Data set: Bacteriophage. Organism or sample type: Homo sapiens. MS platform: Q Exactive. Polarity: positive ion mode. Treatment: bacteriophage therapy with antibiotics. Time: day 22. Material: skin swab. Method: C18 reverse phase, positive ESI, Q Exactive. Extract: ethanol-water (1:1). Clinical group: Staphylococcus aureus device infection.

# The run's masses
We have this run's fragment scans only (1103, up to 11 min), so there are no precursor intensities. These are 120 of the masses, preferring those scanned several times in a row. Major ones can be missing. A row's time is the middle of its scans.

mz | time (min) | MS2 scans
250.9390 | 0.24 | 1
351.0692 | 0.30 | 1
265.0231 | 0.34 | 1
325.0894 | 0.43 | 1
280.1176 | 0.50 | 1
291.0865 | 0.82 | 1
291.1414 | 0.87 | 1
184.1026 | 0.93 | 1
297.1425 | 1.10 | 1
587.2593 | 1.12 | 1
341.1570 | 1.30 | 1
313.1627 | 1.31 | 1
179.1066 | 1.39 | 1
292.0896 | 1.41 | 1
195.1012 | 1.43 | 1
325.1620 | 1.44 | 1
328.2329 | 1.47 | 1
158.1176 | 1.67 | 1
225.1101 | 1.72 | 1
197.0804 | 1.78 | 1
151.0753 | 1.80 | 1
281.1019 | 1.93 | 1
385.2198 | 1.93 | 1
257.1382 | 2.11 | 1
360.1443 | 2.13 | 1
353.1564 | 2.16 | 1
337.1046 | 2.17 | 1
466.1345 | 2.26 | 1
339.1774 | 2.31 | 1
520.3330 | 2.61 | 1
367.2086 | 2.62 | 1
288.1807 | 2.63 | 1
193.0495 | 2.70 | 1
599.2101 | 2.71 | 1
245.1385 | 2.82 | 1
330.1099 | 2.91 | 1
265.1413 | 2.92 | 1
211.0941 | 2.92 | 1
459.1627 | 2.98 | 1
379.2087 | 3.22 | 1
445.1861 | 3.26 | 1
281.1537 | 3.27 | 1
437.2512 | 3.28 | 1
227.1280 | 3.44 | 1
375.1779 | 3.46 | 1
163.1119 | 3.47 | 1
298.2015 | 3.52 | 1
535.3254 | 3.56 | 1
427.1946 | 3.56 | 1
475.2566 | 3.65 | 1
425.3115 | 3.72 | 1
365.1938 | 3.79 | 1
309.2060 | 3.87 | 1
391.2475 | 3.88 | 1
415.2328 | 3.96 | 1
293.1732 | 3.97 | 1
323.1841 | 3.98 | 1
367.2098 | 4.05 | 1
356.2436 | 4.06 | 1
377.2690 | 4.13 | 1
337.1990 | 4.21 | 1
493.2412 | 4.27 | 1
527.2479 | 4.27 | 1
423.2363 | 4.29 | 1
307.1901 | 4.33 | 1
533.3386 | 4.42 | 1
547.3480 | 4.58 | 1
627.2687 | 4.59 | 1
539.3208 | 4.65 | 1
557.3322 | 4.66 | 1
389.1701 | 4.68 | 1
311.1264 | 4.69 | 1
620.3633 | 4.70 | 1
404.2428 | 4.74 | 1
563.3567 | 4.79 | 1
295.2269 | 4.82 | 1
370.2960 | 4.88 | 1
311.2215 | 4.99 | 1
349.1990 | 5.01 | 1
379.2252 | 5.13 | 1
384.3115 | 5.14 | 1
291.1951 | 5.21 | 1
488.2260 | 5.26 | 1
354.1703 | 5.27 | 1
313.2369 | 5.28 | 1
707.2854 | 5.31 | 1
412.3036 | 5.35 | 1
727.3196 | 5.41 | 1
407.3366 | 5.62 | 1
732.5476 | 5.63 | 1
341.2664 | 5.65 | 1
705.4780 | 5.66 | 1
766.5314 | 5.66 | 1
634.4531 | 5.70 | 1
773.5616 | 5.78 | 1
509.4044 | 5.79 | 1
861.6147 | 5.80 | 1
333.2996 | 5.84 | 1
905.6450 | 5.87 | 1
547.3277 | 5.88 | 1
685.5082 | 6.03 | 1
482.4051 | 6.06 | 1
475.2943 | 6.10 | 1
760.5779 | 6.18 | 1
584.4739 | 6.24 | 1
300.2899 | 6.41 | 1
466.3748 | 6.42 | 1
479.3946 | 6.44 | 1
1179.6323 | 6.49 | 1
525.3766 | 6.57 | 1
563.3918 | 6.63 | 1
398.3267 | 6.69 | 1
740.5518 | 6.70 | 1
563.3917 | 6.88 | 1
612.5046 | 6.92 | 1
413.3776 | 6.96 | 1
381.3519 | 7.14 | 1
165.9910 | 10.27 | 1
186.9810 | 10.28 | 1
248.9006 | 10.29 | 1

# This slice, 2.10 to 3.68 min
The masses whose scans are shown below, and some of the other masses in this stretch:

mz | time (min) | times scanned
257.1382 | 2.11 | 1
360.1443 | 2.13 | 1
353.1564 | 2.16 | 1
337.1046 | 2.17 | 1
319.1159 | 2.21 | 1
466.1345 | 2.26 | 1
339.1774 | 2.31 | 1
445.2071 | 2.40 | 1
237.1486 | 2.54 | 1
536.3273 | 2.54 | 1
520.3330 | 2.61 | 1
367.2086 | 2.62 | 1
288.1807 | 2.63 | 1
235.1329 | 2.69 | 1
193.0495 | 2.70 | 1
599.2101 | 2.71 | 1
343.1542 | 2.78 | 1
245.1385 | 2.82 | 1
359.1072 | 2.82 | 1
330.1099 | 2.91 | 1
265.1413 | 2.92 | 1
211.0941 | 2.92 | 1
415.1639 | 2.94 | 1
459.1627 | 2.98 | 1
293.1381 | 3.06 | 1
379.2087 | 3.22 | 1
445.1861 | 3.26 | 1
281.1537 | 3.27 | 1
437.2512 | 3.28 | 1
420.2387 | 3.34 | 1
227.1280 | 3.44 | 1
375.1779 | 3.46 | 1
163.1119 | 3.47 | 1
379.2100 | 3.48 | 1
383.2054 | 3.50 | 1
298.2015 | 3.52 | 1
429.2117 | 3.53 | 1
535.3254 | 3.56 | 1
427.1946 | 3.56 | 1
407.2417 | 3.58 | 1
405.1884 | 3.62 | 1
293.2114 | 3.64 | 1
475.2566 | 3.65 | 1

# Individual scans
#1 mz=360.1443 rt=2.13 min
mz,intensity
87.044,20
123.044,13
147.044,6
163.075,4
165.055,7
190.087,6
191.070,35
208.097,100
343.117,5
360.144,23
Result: Composition C19H22NO6+; not identified further. (p = 0.99). Class: Flavonoids.
Fragment ions: 360.144 precursor; 208.097 C11H14NO3+; 191.070 C11H11O3+; 190.087 C11H12NO2+; 165.055 C9H9O3+; 163.075 C10H11O2+; 147.044 C9H7O2+; 123.044 C7H7O2+; 87.044 C4H7O2+

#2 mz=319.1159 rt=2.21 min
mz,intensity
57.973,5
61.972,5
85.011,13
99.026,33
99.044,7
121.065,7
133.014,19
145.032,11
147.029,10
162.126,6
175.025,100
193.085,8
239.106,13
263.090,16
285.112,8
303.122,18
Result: By mass alone: 147.029 C5H7O5+, 121.065 C8H9O+, 99.044 C5H7O2+.

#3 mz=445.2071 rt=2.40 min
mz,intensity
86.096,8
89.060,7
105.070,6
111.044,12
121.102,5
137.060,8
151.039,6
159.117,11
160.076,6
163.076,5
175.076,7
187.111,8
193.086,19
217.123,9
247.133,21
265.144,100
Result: Level 3: C21H32O10 | [M+H]+ | CC(C=CC1(O)C2(C)COC1(C)CC(OC1OC(CO)C(O)C(O)C1O)C2)=CC(=O)O or isomer. Class: Lipids and lipid-like molecules > Prenol lipids.
Fragment ions: 265.144 C15H21O4+; 247.133 C15H19O3+; 217.123 C14H17O2+; 193.086 C11H13O3+; 187.111 C13H15O+; 111.044 C6H7O2+

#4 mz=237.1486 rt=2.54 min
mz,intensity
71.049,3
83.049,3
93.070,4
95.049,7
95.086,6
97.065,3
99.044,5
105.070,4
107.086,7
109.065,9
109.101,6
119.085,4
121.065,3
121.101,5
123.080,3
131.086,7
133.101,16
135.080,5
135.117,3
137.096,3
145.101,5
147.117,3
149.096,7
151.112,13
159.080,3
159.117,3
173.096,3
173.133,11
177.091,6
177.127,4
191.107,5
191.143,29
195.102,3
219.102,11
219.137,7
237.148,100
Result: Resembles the [M+H-2H2O]+ spectrum of Dihydroartemisinin (CC1CCC2C(C)C(O)OC3OC4(C)CCC1C32OO4, m/z 249.1485); the precursor differs by -C. (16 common, 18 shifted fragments) That gives C14H21O3+. The formula is firmer than the structure.
Fragment ions: 237.148 precursor; 191.143 C13H19O+ (CH2O2 lost); 191.107 C12H15O2+ (C2H6O lost); 177.127 C12H17O+ (C2H4O2 lost); 173.133 C13H17+ (CH2O2 + H2O lost); 173.096 C12H13O+; 159.117 C12H15+ (C2H6O3 lost); 151.112 C10H15O+ (C4H6O2 lost); 149.096 C10H13O+ (C4H8O2 lost); 147.117 C11H15+ (C3H6O3 lost); 145.101 C11H13+ (C3H8O3 lost); 137.096 C9H13O+; 135.117 C10H15+; 135.080 C9H11O+; 133.101 C10H13+; 131.086 C10H11+; 123.080 C8H11O+; 121.101 C9H13+; 121.065 C8H9O+; 119.085 C9H11+; 109.101 C8H13+; 109.065 C7H9O+; 107.086 C8H11+; 105.070 C8H9+; 97.065 C6H9O+; 95.086 C7H11+; 95.049 C6H7O+; 93.070 C7H9+; 83.049 C5H7O+; 71.049 C4H7O+

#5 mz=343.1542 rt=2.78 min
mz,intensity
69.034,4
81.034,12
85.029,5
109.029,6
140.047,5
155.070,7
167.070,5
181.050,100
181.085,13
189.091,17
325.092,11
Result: Best ion formula, uncertain: C20H23O5+. (p = 0.69).
Fragment ions: 189.091 C12H13O2+; 181.085 C10H13O3+; 181.050 C9H9O4+; 167.070 C9H11O3+; 155.070 C8H11O3+; 109.029 C6H5O2+; 85.029 C4H5O2+; 81.034 C5H5O+; 69.034 C4H5O+

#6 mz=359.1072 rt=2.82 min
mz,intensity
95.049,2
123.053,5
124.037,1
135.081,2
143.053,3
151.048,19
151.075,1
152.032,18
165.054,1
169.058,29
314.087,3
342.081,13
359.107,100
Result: C13H24N2NaO4S2+; most likely C13H24N2O4S2 as [M+Na]+. No structure assigned. (p = 0.81). Class: Carboxylic acids and derivatives.
Fragment ions: 359.107 precursor; 342.081 C13H21NNaO4S2+ (NH3 lost); 314.087 C12H21NNaO3S2+ (CH3NO lost); 169.058 C5H10N2NaO3+; 165.054 C9H9O3+; 152.032 C5H7NNaO3+; 151.075 C9H11O2+; 151.048 C5H8N2NaO2+; 143.053 C7H11OS+; 135.081 C9H11O+; 124.037 C4H7NNaO2+; 123.053 C4H8N2NaO+; 95.049 C6H7O+

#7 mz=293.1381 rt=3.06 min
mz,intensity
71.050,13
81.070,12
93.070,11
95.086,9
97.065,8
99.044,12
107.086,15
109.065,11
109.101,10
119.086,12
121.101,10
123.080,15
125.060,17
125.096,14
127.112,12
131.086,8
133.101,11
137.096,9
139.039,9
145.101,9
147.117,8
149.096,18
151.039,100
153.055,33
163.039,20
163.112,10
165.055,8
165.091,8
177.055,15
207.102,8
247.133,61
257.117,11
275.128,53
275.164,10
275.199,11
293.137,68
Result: Composition C16H21O5+; not identified further. (p = 0.97).
Fragment ions: 293.137 precursor; 275.128 C16H19O4+ (H2O lost); 257.117 C16H17O3+ (2 H2O lost); 247.133 C15H19O3+ (CH2O2 lost); 207.102 C12H15O3+ (C4H6O2 lost); 177.055 C10H9O3+; 165.091 C10H13O2+; 165.055 C9H9O3+; 163.112 C11H15O+; 163.039 C9H7O3+; 153.055 C8H9O3+; 151.039 C8H7O3+; 149.096 C10H13O+; 147.117 C11H15+; 145.101 C11H13+; 139.039 C7H7O3+; 137.096 C9H13O+; 133.101 C10H13+; 131.086 C10H11+; 127.112 C8H15O+; 125.096 C8H13O+; 125.060 C7H9O2+; 123.080 C8H11O+; 121.101 C9H13+; 119.086 C9H11+; 109.101 C8H13+; 109.065 C7H9O+; 107.086 C8H11+; 99.044 C5H7O2+; 97.065 C6H9O+; 95.086 C7H11+; 93.070 C7H9+; 81.070 C6H9+; 71.050 C4H7O+

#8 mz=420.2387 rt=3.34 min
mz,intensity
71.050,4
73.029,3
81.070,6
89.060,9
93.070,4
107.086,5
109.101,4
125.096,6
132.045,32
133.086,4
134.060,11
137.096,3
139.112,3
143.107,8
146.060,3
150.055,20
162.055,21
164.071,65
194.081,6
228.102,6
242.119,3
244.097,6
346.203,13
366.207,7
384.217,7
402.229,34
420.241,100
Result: Best ion formula, uncertain: C23H34NO6+. (p = 0.74).
Fragment ions: 420.241 precursor; 402.229 C23H32NO5+ (H2O lost); 384.217 C23H30NO4+ (2 H2O lost); 366.207 C23H28NO3+ (3 H2O lost); 244.097 C14H14NO3+; 228.102 C14H14NO2+; 194.081 C10H12NO3+; 164.071 C9H10NO2+; 162.055 C9H8NO2+; 150.055 C8H8NO2+; 146.060 C9H8NO+; 143.107 C8H15O2+; 139.112 C9H15O+; 137.096 C9H13O+; 134.060 C8H8NO+; 132.045 C8H6NO+; 125.096 C8H13O+; 109.101 C8H13+; 107.086 C8H11+; 93.070 C7H9+; 81.070 C6H9+; 73.029 C3H5O2+; 71.050 C4H7O+

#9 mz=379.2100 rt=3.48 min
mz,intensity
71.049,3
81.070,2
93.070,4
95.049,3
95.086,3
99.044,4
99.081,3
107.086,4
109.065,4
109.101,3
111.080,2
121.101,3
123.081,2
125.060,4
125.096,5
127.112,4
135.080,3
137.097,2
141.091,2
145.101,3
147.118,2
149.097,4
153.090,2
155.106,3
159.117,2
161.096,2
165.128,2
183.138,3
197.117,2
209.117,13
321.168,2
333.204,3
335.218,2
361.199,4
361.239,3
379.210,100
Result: Best ion formula, uncertain: C19H32NaO6+. Another ion of the same compound would help confirm this. (p = 0.70).
Fragment ions: 379.210 precursor; 361.199 C19H30NaO5+ (H2O lost); 333.204 C18H30NaO4+ (CH2O2 lost); 321.168 C16H26NaO5+ (C3H6O lost); 209.117 C12H17O3+; 197.117 C11H17O3+; 183.138 C11H19O2+; 165.128 C11H17O+; 161.096 C11H13O+; 159.117 C12H15+; 155.106 C9H15O2+; 153.090 C9H13O2+; 149.097 C10H13O+; 147.118 C11H15+; 145.101 C11H13+; 141.091 C8H13O2+; 137.097 C9H13O+; 135.080 C9H11O+; 127.112 C8H15O+; 125.096 C8H13O+; 125.060 C7H9O2+; 123.081 C8H11O+; 121.101 C9H13+; 111.080 C7H11O+; 109.101 C8H13+; 109.065 C7H9O+; 107.086 C8H11+; 99.081 C6H11O+; 99.044 C5H7O2+; 95.086 C7H11+; 95.049 C6H7O+; 93.070 C7H9+; 81.070 C6H9+; 71.049 C4H7O+

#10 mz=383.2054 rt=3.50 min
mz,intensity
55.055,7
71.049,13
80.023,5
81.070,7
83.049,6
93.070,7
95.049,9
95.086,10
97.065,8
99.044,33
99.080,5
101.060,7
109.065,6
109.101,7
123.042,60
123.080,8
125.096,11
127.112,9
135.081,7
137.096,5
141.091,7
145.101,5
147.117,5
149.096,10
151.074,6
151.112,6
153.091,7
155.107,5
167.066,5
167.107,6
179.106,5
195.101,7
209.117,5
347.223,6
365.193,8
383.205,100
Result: Best ion formula, uncertain: C18H32NaO7+. Another ion of the same compound would help confirm this. (p = 0.78).
Fragment ions: 383.205 precursor; 365.193 C18H30NaO6+ (H2O lost); 209.117 C12H17O3+; 179.106 C11H15O2+; 167.107 C10H15O2+; 155.107 C9H15O2+; 153.091 C9H13O2+; 151.112 C10H15O+; 149.096 C10H13O+; 147.117 C11H15+; 145.101 C11H13+; 141.091 C8H13O2+; 137.096 C9H13O+; 135.081 C9H11O+; 127.112 C8H15O+; 125.096 C8H13O+; 123.080 C8H11O+; 123.042 C5H8NaO2+; 109.101 C8H13+; 109.065 C7H9O+; 101.060 C5H9O2+; 99.080 C6H11O+; 99.044 C5H7O2+; 97.065 C6H9O+; 95.086 C7H11+; 95.049 C6H7O+; 93.070 C7H9+; 83.049 C5H7O+; 81.070 C6H9+; 71.049 C4H7O+; 55.055 C4H7+

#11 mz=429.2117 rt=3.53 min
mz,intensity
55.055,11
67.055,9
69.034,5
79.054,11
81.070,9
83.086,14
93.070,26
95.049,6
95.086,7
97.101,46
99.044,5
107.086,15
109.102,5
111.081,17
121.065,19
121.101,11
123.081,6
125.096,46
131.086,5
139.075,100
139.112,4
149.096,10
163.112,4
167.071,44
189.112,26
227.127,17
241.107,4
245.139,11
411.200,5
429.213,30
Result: Composition C21H33O9+; not identified further. (p = 0.95).
Fragment ions: 429.213 precursor; 411.200 C21H31O8+ (H2O lost); 245.139 C12H21O5+; 241.107 C12H17O5+; 227.127 C12H19O4+; 189.112 C9H17O4+; 167.071 C9H11O3+; 163.112 C11H15O+; 149.096 C10H13O+; 139.112 C9H15O+; 139.075 C8H11O2+; 131.086 C10H11+; 125.096 C8H13O+; 123.081 C8H11O+; 121.101 C9H13+; 121.065 C8H9O+; 111.081 C7H11O+; 109.102 C8H13+; 107.086 C8H11+; 99.044 C5H7O2+; 97.101 C7H13+; 95.086 C7H11+; 95.049 C6H7O+; 93.070 C7H9+; 83.086 C6H11+; 81.070 C6H9+; 79.054 C6H7+; 69.034 C4H5O+; 67.055 C5H7+; 55.055 C4H7+

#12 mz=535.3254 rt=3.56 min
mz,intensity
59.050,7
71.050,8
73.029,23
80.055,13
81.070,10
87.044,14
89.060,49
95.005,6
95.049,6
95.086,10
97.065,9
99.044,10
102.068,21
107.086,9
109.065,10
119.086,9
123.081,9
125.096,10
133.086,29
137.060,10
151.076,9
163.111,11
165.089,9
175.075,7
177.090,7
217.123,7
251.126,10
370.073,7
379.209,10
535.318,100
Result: By mass alone: 151.076 C9H11O2+, 133.086 C6H13O3+, 125.096 C8H13O+, 119.086 C9H11+, 109.065 C7H9O+, 107.086 C8H11+, 99.044 C5H7O2+, 97.065 C6H9O+, 95.086 C7H11+, 95.049 C6H7O+, 89.060 C4H9O2+, 87.044 C4H7O2+, 81.070 C6H9+, 73.029 C3H5O2+, 59.050 C3H7O+. Commonly read as 133.086 (polyethylene glycol unit), 89.060 (polyethylene glycol unit), though other structures fit.

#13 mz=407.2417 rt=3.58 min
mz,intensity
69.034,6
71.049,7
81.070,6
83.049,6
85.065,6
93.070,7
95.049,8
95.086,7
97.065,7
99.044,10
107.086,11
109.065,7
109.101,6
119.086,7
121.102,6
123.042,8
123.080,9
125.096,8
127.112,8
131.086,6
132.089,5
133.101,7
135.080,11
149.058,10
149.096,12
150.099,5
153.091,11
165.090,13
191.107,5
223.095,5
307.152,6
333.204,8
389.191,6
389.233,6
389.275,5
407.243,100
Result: Best ion formula, uncertain: C21H36NaO6+. This scan alone may not settle the call. (p = 0.74).
Fragment ions: 407.243 precursor; 333.204 C18H30NaO4+ (C3H6O2 lost); 307.152 C15H24NaO5+; 223.095 C10H16NaO4+; 191.107 C12H15O2+; 165.090 C10H13O2+; 153.091 C9H13O2+; 149.096 C10H13O+; 149.058 C7H10NaO2+; 135.080 C9H11O+; 133.101 C10H13+; 131.086 C10H11+; 127.112 C8H15O+; 125.096 C8H13O+; 123.080 C8H11O+; 123.042 C5H8NaO2+; 121.102 C9H13+; 119.086 C9H11+; 109.101 C8H13+; 109.065 C7H9O+; 107.086 C8H11+; 99.044 C5H7O2+; 97.065 C6H9O+; 95.086 C7H11+; 95.049 C6H7O+; 93.070 C7H9+; 85.065 C5H9O+; 83.049 C5H7O+; 81.070 C6H9+; 71.049 C4H7O+; 69.034 C4H5O+

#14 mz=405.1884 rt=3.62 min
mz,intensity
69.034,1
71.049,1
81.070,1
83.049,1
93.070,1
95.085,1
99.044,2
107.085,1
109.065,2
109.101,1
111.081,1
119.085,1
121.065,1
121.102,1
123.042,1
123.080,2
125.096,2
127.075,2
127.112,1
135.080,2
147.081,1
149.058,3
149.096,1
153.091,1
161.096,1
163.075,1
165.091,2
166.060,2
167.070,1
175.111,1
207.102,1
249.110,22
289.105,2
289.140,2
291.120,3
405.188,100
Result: C20H30NaO7+; most likely C20H30O7 as [M+Na]+. No structure assigned. (p = 0.91).
Structure candidates for C20H30O7 [M+Na]+, most likely first: Botcinin I, CCCCC(=O)C=CC(=O)OC1C(C)OC2(C)C(O)C(C)C(=O)OC2C1C: 0.24; something else: 0.76
Fragment ions: 405.188 precursor; 291.120 C14H20NaO5+; 289.105 C14H18NaO5+; 249.110 C12H18NaO4+; 207.102 C12H15O3+; 175.111 C12H15O+; 167.070 C9H11O3+; 165.091 C10H13O2+; 163.075 C10H11O2+; 161.096 C11H13O+; 153.091 C9H13O2+; 149.096 C10H13O+; 149.058 C7H10NaO2+; 147.081 C10H11O+; 135.080 C9H11O+; 127.112 C8H15O+; 127.075 C7H11O2+; 125.096 C8H13O+; 123.080 C8H11O+; 123.042 C5H8NaO2+; 121.102 C9H13+; 121.065 C8H9O+; 119.085 C9H11+; 111.081 C7H11O+; 109.101 C8H13+; 109.065 C7H9O+; 107.085 C8H11+; 99.044 C5H7O2+; 95.085 C7H11+; 93.070 C7H9+; 83.049 C5H7O+; 81.070 C6H9+; 71.049 C4H7O+; 69.034 C4H5O+

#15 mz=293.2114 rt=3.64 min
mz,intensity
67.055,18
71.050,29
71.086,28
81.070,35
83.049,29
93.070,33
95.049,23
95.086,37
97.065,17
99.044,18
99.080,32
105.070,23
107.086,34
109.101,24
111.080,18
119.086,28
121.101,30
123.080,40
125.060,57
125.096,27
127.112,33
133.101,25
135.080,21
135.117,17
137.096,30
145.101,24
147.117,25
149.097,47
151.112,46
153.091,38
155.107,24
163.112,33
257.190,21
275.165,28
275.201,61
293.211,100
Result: Tentatively the lipid FA 18:4;O (C18H28O3, [M+H]+). (p = 0.59).
Fragment ions: 293.211 precursor; 275.201 C18H27O2+ (H2O lost); 257.190 C18H25O+ (2 H2O lost); 163.112 C11H15O+; 155.107 C9H15O2+; 153.091 C9H13O2+; 151.112 C10H15O+; 149.097 C10H13O+; 147.117 C11H15+; 145.101 C11H13+; 137.096 C9H13O+; 135.117 C10H15+; 135.080 C9H11O+; 133.101 C10H13+; 127.112 C8H15O+; 125.096 C8H13O+; 125.060 C7H9O2+; 123.080 C8H11O+; 121.101 C9H13+; 119.086 C9H11+; 111.080 C7H11O+; 109.101 C8H13+; 107.086 C8H11+; 105.070 C8H9+; 99.080 C6H11O+; 99.044 C5H7O2+; 97.065 C6H9O+; 95.086 C7H11+; 95.049 C6H7O+; 93.070 C7H9+; 83.049 C5H7O+; 81.070 C6H9+; 71.086 C5H11+; 71.050 C4H7O+; 67.055 C5H7+

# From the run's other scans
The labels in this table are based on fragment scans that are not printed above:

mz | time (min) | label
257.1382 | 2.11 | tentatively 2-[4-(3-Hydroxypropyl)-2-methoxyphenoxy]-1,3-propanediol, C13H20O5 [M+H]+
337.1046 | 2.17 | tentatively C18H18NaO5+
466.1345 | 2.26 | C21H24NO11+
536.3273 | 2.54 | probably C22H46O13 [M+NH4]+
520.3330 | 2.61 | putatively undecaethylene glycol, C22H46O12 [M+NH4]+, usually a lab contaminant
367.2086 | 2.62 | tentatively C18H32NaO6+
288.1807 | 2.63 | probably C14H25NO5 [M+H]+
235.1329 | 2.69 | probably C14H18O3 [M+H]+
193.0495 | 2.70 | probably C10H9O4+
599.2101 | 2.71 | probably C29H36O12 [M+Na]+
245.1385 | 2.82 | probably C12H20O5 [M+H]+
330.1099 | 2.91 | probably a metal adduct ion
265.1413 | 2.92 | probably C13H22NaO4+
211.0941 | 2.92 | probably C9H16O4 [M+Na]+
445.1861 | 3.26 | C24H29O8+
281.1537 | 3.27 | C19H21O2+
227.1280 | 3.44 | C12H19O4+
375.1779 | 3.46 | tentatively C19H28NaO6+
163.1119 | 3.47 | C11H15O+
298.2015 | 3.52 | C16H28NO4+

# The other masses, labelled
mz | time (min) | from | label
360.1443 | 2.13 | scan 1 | C19H22NO6+
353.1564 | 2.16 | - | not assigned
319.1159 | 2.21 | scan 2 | not assigned
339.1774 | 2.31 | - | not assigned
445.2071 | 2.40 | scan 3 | tentatively CC(C=CC1(O)C2(C)COC1(C)CC(OC1OC(CO)C(O)C(O)C1O)C2)=CC(=O)O or an isomer, C21H32O10 [M+H]+
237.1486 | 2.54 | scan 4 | C14H21O3+
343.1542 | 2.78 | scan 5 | tentatively C20H23O5+
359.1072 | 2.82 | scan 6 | probably C13H24N2O4S2 [M+Na]+
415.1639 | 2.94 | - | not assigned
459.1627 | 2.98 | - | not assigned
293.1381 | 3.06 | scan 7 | C16H21O5+
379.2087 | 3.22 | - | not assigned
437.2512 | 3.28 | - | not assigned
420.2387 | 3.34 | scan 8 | tentatively C23H34NO6+
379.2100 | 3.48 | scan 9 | tentatively C19H32NaO6+
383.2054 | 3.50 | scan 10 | tentatively C18H32NaO7+
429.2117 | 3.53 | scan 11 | C21H33O9+
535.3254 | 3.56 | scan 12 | not assigned
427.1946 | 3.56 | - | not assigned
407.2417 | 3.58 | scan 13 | tentatively C21H36NaO6+
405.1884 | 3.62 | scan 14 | probably C20H30O7 [M+Na]+
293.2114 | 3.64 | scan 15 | tentatively FA 18:4;O, C18H28O3 [M+H]+
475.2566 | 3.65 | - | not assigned